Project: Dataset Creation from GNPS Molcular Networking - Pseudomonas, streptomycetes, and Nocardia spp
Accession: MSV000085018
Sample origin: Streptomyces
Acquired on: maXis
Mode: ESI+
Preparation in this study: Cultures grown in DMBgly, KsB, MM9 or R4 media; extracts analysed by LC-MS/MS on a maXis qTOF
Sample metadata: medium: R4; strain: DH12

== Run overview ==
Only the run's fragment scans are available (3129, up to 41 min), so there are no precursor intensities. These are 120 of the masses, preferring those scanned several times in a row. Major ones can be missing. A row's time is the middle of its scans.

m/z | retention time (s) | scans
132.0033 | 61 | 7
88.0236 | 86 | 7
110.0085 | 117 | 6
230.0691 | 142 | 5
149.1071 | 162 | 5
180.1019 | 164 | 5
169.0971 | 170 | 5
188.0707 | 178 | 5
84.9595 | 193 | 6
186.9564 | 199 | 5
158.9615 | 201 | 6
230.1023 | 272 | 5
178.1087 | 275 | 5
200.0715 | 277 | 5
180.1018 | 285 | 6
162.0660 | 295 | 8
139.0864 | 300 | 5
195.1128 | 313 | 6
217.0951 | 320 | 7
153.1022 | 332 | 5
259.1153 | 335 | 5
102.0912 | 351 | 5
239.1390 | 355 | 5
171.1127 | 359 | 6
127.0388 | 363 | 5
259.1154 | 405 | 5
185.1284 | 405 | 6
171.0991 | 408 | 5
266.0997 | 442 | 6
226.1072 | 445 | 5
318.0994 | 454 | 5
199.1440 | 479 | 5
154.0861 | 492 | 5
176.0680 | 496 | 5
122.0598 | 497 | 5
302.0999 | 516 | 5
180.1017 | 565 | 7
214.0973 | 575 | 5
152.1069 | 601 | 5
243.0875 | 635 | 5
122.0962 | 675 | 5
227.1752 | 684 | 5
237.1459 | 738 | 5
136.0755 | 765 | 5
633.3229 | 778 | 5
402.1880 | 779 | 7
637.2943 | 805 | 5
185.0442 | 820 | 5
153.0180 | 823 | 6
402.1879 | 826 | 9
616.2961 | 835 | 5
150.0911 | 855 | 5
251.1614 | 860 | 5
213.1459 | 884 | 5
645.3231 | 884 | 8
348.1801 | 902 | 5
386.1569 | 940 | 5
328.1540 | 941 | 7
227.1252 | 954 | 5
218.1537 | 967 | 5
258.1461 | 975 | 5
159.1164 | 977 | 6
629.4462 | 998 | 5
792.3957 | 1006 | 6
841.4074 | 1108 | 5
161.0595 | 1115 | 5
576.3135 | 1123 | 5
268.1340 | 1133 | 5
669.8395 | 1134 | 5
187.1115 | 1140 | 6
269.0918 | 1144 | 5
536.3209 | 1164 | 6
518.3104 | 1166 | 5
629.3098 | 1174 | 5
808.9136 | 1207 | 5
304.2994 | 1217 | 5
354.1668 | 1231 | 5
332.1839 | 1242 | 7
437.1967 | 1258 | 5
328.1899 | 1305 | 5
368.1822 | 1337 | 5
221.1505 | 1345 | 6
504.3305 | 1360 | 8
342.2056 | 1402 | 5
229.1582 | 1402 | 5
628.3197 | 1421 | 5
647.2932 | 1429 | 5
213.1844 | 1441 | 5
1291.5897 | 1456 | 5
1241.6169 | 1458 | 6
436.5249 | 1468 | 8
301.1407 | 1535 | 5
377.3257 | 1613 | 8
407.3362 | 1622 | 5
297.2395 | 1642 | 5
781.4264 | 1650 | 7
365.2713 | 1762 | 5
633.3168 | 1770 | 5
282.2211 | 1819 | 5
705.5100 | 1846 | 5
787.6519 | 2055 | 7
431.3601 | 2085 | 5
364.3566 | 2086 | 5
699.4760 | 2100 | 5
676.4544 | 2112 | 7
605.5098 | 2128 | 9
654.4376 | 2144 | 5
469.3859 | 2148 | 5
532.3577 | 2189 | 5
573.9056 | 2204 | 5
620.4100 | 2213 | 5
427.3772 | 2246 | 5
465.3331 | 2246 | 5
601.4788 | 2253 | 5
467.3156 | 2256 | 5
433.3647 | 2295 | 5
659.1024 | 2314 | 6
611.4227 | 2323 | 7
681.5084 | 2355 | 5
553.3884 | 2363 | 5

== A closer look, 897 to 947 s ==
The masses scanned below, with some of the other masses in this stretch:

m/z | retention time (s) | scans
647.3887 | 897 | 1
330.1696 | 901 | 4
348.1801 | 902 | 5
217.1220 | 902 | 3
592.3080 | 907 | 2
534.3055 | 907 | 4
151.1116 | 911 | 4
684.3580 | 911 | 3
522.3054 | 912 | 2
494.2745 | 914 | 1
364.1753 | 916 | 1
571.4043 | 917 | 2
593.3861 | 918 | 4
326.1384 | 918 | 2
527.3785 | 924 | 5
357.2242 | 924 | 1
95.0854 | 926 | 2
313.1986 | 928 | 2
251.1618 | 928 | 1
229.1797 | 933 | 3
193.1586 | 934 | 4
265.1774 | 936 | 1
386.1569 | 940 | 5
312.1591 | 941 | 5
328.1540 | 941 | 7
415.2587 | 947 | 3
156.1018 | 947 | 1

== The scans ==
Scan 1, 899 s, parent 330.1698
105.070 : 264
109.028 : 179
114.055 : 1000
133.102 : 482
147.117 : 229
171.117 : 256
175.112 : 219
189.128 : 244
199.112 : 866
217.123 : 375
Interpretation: Likely formula C19H23NO4 ([M+H]+, ion C19H24NO4+).
Annotated peaks: 217.123 = C14H17O2+ | 199.112 = C14H15O+ | 189.128 = C13H17O+ | 175.112 = C12H15O+ | 171.117 = C13H15+ | 147.117 = C11H15+ | 133.102 = C10H13+ | 114.055 = C5H8NO2+ | 109.028 = C6H5O2+ | 105.070 = C8H9+

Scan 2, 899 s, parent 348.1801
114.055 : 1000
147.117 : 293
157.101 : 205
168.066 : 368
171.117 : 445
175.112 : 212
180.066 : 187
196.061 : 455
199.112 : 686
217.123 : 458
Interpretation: Likely formula C19H25NO5 ([M+H]+, ion C19H26NO5+).
Annotated peaks: 217.123 = C14H17O2+ | 199.112 = C14H15O+ | 196.061 = C9H10NO4+ | 180.066 = C9H10NO3+ | 175.112 = C12H15O+ | 171.117 = C13H15+ | 168.066 = C8H10NO3+ | 157.101 = C12H13+ | 147.117 = C11H15+ | 114.055 = C5H8NO2+

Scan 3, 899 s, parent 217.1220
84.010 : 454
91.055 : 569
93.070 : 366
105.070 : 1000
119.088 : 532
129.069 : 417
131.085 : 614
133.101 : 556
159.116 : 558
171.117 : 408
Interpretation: The ion is C14H17O2+.
Annotated peaks: 171.117 = C13H15+ | 133.101 = C10H13+ | 131.085 = C10H11+ | 105.070 = C8H9+ | 93.070 = C7H9+ | 91.055 = C7H7+

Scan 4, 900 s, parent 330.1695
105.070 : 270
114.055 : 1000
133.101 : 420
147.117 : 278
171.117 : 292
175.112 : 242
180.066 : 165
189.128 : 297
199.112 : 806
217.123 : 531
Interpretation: Likely formula C19H23NO4 ([M+H]+, ion C19H24NO4+).
Annotated peaks: 217.123 = C14H17O2+ | 199.112 = C14H15O+ | 189.128 = C13H17O+ | 180.066 = C9H10NO3+ | 175.112 = C12H15O+ | 171.117 = C13H15+ | 147.117 = C11H15+ | 133.101 = C10H13+ | 114.055 = C5H8NO2+ | 105.070 = C8H9+

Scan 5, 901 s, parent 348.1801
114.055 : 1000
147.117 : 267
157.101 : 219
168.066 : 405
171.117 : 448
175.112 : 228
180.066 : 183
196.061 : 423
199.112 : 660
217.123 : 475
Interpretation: Likely formula C19H25NO5 ([M+H]+, ion C19H26NO5+).
Annotated peaks: 217.123 = C14H17O2+ | 199.112 = C14H15O+ | 196.061 = C9H10NO4+ | 180.066 = C9H10NO3+ | 175.112 = C12H15O+ | 171.117 = C13H15+ | 168.066 = C8H10NO3+ | 157.101 = C12H13+ | 147.117 = C11H15+ | 114.055 = C5H8NO2+

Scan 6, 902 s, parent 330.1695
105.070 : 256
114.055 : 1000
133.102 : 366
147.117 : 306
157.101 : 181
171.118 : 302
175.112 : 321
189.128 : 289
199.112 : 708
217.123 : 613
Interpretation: Likely formula C19H23NO4 ([M+H]+, ion C19H24NO4+).
Annotated peaks: 217.123 = C14H17O2+ | 199.112 = C14H15O+ | 189.128 = C13H17O+ | 175.112 = C12H15O+ | 171.118 = C13H15+ | 157.101 = C12H13+ | 147.117 = C11H15+ | 133.102 = C10H13+ | 114.055 = C5H8NO2+ | 105.070 = C8H9+

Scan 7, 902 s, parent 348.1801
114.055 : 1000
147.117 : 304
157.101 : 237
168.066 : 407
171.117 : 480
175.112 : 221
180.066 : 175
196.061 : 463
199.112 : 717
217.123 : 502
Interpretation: Likely formula C19H25NO5 ([M+H]+, ion C19H26NO5+).
Annotated peaks: 217.123 = C14H17O2+ | 199.112 = C14H15O+ | 196.061 = C9H10NO4+ | 180.066 = C9H10NO3+ | 175.112 = C12H15O+ | 171.117 = C13H15+ | 168.066 = C8H10NO3+ | 157.101 = C12H13+ | 147.117 = C11H15+ | 114.055 = C5H8NO2+

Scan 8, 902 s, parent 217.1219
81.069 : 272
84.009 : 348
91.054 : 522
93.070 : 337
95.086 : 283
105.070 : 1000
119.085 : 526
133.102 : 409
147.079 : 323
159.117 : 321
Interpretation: Small ions: 159.117 C12H15+, 119.085 C9H11+, 105.070 C8H9+, 95.086 C7H11+, 93.070 C7H9+, 91.054 C7H7+. Commonly read as 91.054 (benzyl or tropylium), though other structures fit.

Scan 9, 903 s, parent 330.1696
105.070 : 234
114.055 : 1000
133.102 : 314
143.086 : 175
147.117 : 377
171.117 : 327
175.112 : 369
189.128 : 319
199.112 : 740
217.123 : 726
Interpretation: Likely formula C19H23NO4 ([M+H]+, ion C19H24NO4+).
Annotated peaks: 217.123 = C14H17O2+ | 199.112 = C14H15O+ | 189.128 = C13H17O+ | 175.112 = C12H15O+ | 171.117 = C13H15+ | 147.117 = C11H15+ | 143.086 = C11H11+ | 133.102 = C10H13+ | 114.055 = C5H8NO2+ | 105.070 = C8H9+

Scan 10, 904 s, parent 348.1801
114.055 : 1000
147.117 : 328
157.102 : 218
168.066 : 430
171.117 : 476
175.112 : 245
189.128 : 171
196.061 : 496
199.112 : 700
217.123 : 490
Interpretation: Likely formula C19H25NO5 ([M+H]+, ion C19H26NO5+).
Annotated peaks: 217.123 = C14H17O2+ | 199.112 = C14H15O+ | 196.061 = C9H10NO4+ | 189.128 = C13H17O+ | 175.112 = C12H15O+ | 171.117 = C13H15+ | 168.066 = C8H10NO3+ | 157.102 = C12H13+ | 147.117 = C11H15+ | 114.055 = C5H8NO2+

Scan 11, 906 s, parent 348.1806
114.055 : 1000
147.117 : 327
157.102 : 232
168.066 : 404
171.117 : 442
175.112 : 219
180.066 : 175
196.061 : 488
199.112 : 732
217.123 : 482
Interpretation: Likely formula C19H25NO5 ([M+H]+, ion C19H26NO5+).
Annotated peaks: 217.123 = C14H17O2+ | 199.112 = C14H15O+ | 196.061 = C9H10NO4+ | 180.066 = C9H10NO3+ | 175.112 = C12H15O+ | 171.117 = C13H15+ | 168.066 = C8H10NO3+ | 157.102 = C12H13+ | 147.117 = C11H15+ | 114.055 = C5H8NO2+

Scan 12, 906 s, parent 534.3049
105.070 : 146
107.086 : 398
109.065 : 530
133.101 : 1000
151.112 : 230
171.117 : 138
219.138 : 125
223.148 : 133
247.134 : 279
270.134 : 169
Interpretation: Candidate ion formulas, none certain: C29H44NO8+ 0.85. Assuming C29H44NO8+: fragments: 270.134 C13H20NO5+, 247.134 C15H19O3+, 223.148 C17H19+, 219.138 C14H19O2+, 171.117 C13H15+, 151.112 C10H15O+, 133.101 C10H13+, 109.065 C7H9O+, 107.086 C8H11+, 105.070 C8H9+.

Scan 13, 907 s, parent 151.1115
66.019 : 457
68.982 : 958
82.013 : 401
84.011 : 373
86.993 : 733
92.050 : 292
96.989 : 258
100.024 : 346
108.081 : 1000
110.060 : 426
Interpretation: Tentative composition C10H15O+. Some main peaks are unassigned, so the spectrum may be mixed.

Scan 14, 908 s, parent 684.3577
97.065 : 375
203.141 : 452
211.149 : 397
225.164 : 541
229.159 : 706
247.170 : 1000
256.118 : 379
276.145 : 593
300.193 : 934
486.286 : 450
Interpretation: Candidate ion formulas, none certain: C34H54NO13+ 0.60. Assuming C34H54NO13+: fragment formulas: 486.286 C28H40NO6+, 276.145 C12H22NO6+, 256.118 C12H18NO5+, 247.170 C16H23O2+, 229.159 C16H21O+, 225.164 C17H21+, 211.149 C16H19+, 97.065 C6H9O+.

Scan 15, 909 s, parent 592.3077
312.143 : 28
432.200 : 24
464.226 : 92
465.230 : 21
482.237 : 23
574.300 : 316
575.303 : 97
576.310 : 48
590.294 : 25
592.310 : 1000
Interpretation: Likely formula C29H47NO10 ([M+Na]+, ion C29H47NNaO10+).
Annotated peaks: 592.310 = C29H47NNaO10+ (precursor) | 574.300 = C29H45NNaO9+ | 482.237 = C22H37NNaO9+ | 464.226 = C22H35NNaO8+ | 432.200 = C21H31NNaO7+ | 312.143 = C13H23NNaO6+

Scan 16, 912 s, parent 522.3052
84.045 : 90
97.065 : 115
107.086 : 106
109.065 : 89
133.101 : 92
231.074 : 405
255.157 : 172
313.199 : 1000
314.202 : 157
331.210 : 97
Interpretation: Small ions: 133.101 C10H13+, 109.065 C7H9O+, 107.086 C8H11+, 97.065 C6H9O+, 84.045 C4H6NO+.

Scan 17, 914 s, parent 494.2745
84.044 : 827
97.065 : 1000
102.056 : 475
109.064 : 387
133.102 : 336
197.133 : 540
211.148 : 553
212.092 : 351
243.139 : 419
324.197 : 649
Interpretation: Tentative composition C26H40NO8+.
Annotated peaks: 243.139 = C16H19O2+ | 212.092 = C10H14NO4+ | 211.148 = C16H19+ | 197.133 = C15H17+ | 133.102 = C10H13+ | 109.064 = C7H9O+ | 102.056 = C4H8NO2+ | 97.065 = C6H9O+ | 84.044 = C4H6NO+

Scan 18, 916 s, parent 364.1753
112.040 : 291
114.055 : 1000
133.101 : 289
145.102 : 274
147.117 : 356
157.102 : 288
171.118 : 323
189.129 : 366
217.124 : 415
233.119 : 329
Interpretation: Tentative composition C19H26NO6+.
Annotated peaks: 233.119 = C14H17O3+ | 217.124 = C14H17O2+ | 171.118 = C13H15+ | 157.102 = C12H13+ | 147.117 = C11H15+ | 145.102 = C11H13+ | 133.101 = C10H13+ | 114.055 = C5H8NO2+ | 112.040 = C5H6NO2+

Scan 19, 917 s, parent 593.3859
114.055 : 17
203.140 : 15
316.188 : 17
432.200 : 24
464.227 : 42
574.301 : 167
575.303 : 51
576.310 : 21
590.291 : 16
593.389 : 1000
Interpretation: Small ions: 114.055 C5H8NO2+.

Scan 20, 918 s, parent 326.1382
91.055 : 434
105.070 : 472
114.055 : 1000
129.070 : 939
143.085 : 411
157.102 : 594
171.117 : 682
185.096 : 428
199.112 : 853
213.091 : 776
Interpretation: Likely formula C19H19NO4 ([M+H]+, ion C19H20NO4+).
Annotated peaks: 213.091 = C14H13O2+ | 199.112 = C14H15O+ | 185.096 = C13H13O+ | 171.117 = C13H15+ | 157.102 = C12H13+ | 143.085 = C11H11+ | 129.070 = C10H9+ | 114.055 = C5H8NO2+ | 105.070 = C8H9+ | 91.055 = C7H7+

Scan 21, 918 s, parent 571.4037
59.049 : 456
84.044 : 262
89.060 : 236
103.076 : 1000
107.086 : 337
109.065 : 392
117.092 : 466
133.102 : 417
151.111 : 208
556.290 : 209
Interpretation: Small ions: 133.102 C10H13+, 117.092 C6H13O2+, 109.065 C7H9O+, 107.086 C8H11+, 103.076 C5H11O2+, 89.060 C4H9O2+, 84.044 C4H6NO+, 59.049 C3H7O+. Commonly read as 89.060 (polyethylene glycol unit), 84.044 (glutamate or glutamine fragment), though other structures fit.

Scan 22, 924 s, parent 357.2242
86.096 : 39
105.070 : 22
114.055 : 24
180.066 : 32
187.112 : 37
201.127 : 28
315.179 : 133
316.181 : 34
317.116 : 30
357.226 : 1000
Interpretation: Mass differences fit C3H6 to 315.179. Small ions: 114.055 C5H8NO2+, 105.070 C8H9+, 86.096 C5H12N+. Commonly read as 86.096 (leucine or isoleucine immonium), though other structures fit.

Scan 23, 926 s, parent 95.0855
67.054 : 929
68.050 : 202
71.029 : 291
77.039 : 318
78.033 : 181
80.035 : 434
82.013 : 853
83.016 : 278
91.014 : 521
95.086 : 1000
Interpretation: Tentative composition C7H11+. Possibly formed in the source. Some main peaks are unassigned, so the spectrum may be mixed.

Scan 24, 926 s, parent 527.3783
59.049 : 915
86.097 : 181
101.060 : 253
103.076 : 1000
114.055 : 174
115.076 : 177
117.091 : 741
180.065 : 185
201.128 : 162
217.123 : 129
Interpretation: Small ions: 117.091 C6H13O2+, 115.076 C6H11O2+, 114.055 C5H8NO2+, 103.076 C5H11O2+, 86.097 C5H12N+, 59.049 C3H7O+. Commonly read as 86.097 (leucine or isoleucine immonium), though other structures fit.

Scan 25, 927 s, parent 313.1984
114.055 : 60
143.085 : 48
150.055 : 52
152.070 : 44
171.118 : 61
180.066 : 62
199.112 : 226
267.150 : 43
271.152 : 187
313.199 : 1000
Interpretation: Mass differences fit C3H6 to 271.152. Small ions: 171.118 C13H15+.

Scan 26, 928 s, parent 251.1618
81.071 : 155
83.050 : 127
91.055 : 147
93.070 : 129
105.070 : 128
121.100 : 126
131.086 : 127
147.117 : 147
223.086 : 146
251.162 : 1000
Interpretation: Likely formula C13H24O3 ([M+Na]+, ion C13H24NaO3+). This ion alone may not settle the call.
Annotated peaks: 251.162 = C13H24NaO3+ (precursor) | 147.117 = C11H15+ | 131.086 = C10H11+ | 121.100 = C9H13+ | 105.070 = C8H9+ | 93.070 = C7H9+ | 91.055 = C7H7+ | 83.050 = C5H7O+ | 81.071 = C6H9+

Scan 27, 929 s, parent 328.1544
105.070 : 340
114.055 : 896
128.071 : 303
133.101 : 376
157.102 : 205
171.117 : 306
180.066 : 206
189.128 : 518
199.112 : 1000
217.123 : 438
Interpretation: The ion is C19H22NO4+.
Annotated peaks: 217.123 = C14H17O2+ | 199.112 = C14H15O+ | 189.128 = C13H17O+ | 180.066 = C9H10NO3+ | 171.117 = C13H15+ | 157.102 = C12H13+ | 133.101 = C10H13+ | 128.071 = C6H10NO2+ | 114.055 = C5H8NO2+ | 105.070 = C8H9+

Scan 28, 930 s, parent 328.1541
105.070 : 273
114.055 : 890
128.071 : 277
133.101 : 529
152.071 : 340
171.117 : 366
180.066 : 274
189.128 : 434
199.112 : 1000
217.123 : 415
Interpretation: The ion is C19H22NO4+.
Annotated peaks: 217.123 = C14H17O2+ | 199.112 = C14H15O+ | 189.128 = C13H17O+ | 180.066 = C9H10NO3+ | 171.117 = C13H15+ | 152.071 = C8H10NO2+ | 133.101 = C10H13+ | 128.071 = C6H10NO2+ | 114.055 = C5H8NO2+ | 105.070 = C8H9+

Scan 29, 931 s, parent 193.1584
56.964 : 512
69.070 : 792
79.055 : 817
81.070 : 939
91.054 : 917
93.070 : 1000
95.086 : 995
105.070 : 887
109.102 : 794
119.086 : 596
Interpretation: Small ions: 119.086 C9H11+, 109.102 C8H13+, 105.070 C8H9+, 95.086 C7H11+, 93.070 C7H9+, 91.054 C7H7+, 81.070 C6H9+, 79.055 C6H7+, 69.070 C5H9+. Commonly read as 91.054 (benzyl or tropylium), though other structures fit.

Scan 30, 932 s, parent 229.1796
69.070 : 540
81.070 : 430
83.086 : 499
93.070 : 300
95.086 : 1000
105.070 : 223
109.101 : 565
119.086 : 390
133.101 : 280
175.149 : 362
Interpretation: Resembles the [M+H]+ spectrum of 12-Hydroxy lauric acid (O=C(O)CCCCCCCCCCCO, m/z 217.1798); the precursor differs by +C. 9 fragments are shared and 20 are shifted. Ion C13H25O3+, neutral C13H24O3. The link is tentative.
Annotated peaks: 175.149 = C13H19+ | 133.101 = C10H13+ | 119.086 = C9H11+ | 109.101 = C8H13+ | 105.070 = C8H9+ | 95.086 = C7H11+ | 93.070 = C7H9+ | 83.086 = C6H11+ | 81.070 = C6H9+ | 69.070 = C5H9+

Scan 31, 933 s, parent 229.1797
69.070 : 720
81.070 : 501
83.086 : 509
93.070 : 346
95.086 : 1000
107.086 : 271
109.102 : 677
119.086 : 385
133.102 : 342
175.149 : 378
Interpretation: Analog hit: 12-Hydroxy lauric acid | O=C(O)CCCCCCCCCCCO | [M+H]+ | delta +12.0000 | +C. 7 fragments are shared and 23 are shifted. Formula C13H24O3, [M+H]+. Treat the relationship as a lead only.
Annotated peaks: 175.149 = C13H19+ | 133.102 = C10H13+ | 119.086 = C9H11+ | 109.102 = C8H13+ | 107.086 = C8H11+ | 95.086 = C7H11+ | 93.070 = C7H9+ | 83.086 = C6H11+ | 81.070 = C6H9+ | 69.070 = C5H9+

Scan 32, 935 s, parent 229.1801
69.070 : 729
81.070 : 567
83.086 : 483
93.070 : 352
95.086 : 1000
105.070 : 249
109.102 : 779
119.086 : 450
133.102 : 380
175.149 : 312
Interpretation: Level 3: related to the [M+H]+ ion of 12-Hydroxy lauric acid, O=C(O)CCCCCCCCCCCO, with +C (+12.0000 Da). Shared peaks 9, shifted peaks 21. That gives C13H24O3 ([M+H]+). The scaffold is a hypothesis.
Annotated peaks: 175.149 = C13H19+ | 133.102 = C10H13+ | 119.086 = C9H11+ | 109.102 = C8H13+ | 105.070 = C8H9+ | 95.086 = C7H11+ | 93.070 = C7H9+ | 83.086 = C6H11+ | 81.070 = C6H9+ | 69.070 = C5H9+

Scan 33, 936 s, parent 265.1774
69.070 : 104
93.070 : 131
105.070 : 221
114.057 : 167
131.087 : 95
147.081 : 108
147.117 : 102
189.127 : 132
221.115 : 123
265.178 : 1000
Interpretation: Small ions: 69.070 C5H9+.

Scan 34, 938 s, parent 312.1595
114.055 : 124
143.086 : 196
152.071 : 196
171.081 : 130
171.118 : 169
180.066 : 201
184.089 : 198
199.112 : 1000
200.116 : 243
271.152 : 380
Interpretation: The ion is C19H22NO3+.
Annotated peaks: 199.112 = C14H15O+ | 184.089 = C13H12O+• | 180.066 = C9H10NO3+ | 171.118 = C13H15+ | 171.081 = C12H11O+ | 152.071 = C8H10NO2+ | 143.086 = C11H11+ | 114.055 = C5H8NO2+

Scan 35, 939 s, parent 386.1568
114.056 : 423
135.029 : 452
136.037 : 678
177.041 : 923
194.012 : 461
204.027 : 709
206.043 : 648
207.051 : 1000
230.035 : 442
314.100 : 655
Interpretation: Candidate ion formulas, none certain: C19H25NNaO6+ 0.45. Small ions: 114.056 C5H8NO2+.

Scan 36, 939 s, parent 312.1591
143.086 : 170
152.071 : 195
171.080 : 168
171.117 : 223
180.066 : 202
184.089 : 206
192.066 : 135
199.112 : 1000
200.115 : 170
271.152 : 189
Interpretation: The ion is C19H22NO3+.
Annotated peaks: 199.112 = C14H15O+ | 192.066 = C10H10NO3+ | 184.089 = C13H12O+• | 180.066 = C9H10NO3+ | 171.117 = C13H15+ | 171.080 = C12H11O+ | 152.071 = C8H10NO2+ | 143.086 = C11H11+

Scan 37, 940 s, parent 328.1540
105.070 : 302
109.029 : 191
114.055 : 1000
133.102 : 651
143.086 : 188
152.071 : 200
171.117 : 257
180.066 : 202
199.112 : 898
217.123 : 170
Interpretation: The ion is C19H22NO4+.
Annotated peaks: 217.123 = C14H17O2+ | 199.112 = C14H15O+ | 180.066 = C9H10NO3+ | 171.117 = C13H15+ | 152.071 = C8H10NO2+ | 143.086 = C11H11+ | 133.102 = C10H13+ | 114.055 = C5H8NO2+ | 109.029 = C6H5O2+ | 105.070 = C8H9+

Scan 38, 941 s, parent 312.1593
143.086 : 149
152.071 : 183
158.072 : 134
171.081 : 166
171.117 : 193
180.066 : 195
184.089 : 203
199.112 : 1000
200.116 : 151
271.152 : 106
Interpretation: The ion is C19H22NO3+.
Annotated peaks: 199.112 = C14H15O+ | 184.089 = C13H12O+• | 180.066 = C9H10NO3+ | 171.117 = C13H15+ | 171.081 = C12H11O+ | 158.072 = C11H10O+• | 152.071 = C8H10NO2+ | 143.086 = C11H11+

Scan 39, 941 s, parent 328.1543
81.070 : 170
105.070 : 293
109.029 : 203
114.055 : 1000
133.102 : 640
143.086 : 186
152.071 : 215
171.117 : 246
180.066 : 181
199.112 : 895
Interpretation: The ion is C19H22NO4+.
Annotated peaks: 199.112 = C14H15O+ | 180.066 = C9H10NO3+ | 171.117 = C13H15+ | 152.071 = C8H10NO2+ | 143.086 = C11H11+ | 133.102 = C10H13+ | 114.055 = C5H8NO2+ | 109.029 = C6H5O2+ | 105.070 = C8H9+ | 81.070 = C6H9+

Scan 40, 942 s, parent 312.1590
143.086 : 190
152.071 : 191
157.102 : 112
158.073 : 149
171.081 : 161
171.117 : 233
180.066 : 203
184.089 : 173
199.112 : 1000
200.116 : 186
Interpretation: The ion is C19H22NO3+.
Annotated peaks: 199.112 = C14H15O+ | 184.089 = C13H12O+• | 180.066 = C9H10NO3+ | 171.117 = C13H15+ | 171.081 = C12H11O+ | 158.073 = C11H10O+• | 157.102 = C12H13+ | 152.071 = C8H10NO2+ | 143.086 = C11H11+

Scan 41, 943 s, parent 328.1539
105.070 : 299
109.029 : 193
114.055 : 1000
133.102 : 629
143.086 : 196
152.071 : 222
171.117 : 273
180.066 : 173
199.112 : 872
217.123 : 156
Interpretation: The ion is C19H22NO4+.
Annotated peaks: 217.123 = C14H17O2+ | 199.112 = C14H15O+ | 180.066 = C9H10NO3+ | 171.117 = C13H15+ | 152.071 = C8H10NO2+ | 143.086 = C11H11+ | 133.102 = C10H13+ | 114.055 = C5H8NO2+ | 109.029 = C6H5O2+ | 105.070 = C8H9+

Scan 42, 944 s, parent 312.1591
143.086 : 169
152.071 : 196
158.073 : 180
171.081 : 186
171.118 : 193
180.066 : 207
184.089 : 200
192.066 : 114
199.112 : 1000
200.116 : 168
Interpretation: The ion is C19H22NO3+.
Annotated peaks: 199.112 = C14H15O+ | 192.066 = C10H10NO3+ | 184.089 = C13H12O+• | 180.066 = C9H10NO3+ | 171.118 = C13H15+ | 171.081 = C12H11O+ | 158.073 = C11H10O+• | 152.071 = C8H10NO2+ | 143.086 = C11H11+

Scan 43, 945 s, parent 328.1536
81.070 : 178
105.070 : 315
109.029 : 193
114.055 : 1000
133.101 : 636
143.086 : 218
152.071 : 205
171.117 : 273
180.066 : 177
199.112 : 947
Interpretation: The ion is C19H22NO4+.
Annotated peaks: 199.112 = C14H15O+ | 180.066 = C9H10NO3+ | 171.117 = C13H15+ | 152.071 = C8H10NO2+ | 143.086 = C11H11+ | 133.101 = C10H13+ | 114.055 = C5H8NO2+ | 109.029 = C6H5O2+ | 105.070 = C8H9+ | 81.070 = C6H9+

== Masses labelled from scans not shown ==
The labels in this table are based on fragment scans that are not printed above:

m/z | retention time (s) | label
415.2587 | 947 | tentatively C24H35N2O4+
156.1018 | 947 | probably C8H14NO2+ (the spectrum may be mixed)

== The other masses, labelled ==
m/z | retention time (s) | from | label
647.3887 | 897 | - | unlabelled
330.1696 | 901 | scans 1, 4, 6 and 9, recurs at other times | probably C19H23NO4 [M+H]+ (perhaps background, or a peak's tail)
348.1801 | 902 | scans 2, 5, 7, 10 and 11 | probably C19H25NO5 [M+H]+
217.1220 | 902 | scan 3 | C14H17O2+
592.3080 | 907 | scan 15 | probably C29H47NO10 [M+Na]+
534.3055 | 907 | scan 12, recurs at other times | unlabelled (perhaps background, or a peak's tail)
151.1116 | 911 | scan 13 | tentatively C10H15O+ (the spectrum may be mixed)
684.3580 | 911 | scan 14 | unlabelled
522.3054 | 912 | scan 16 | unlabelled
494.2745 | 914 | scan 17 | tentatively C26H40NO8+
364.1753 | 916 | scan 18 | tentatively C19H26NO6+
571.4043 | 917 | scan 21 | unlabelled
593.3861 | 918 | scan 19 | unlabelled
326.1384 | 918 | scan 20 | probably C19H19NO4 [M+H]+
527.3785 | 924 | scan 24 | unlabelled
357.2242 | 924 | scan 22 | unlabelled
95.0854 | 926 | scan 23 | tentatively C7H11+ (the spectrum may be mixed)
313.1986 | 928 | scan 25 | unlabelled
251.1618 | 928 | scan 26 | probably C13H24O3 [M+Na]+
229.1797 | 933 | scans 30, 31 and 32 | probably C13H24O3 [M+H]+
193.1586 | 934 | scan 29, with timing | probably [M+H-2H2O]+ of the molecule that gives 229.1797 (C13H24O3)
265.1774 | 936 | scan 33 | unlabelled
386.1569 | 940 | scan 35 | unlabelled
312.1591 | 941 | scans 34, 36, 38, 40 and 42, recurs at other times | C19H22NO3+ (perhaps background, or a peak's tail)
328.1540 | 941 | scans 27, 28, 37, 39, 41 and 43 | C19H22NO4+

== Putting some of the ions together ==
- At 933 s, 2 masses probably come from one molecule, C13H24O3: 229.1797 [M+H]+ and 193.1586 [M+H-2H2O]+.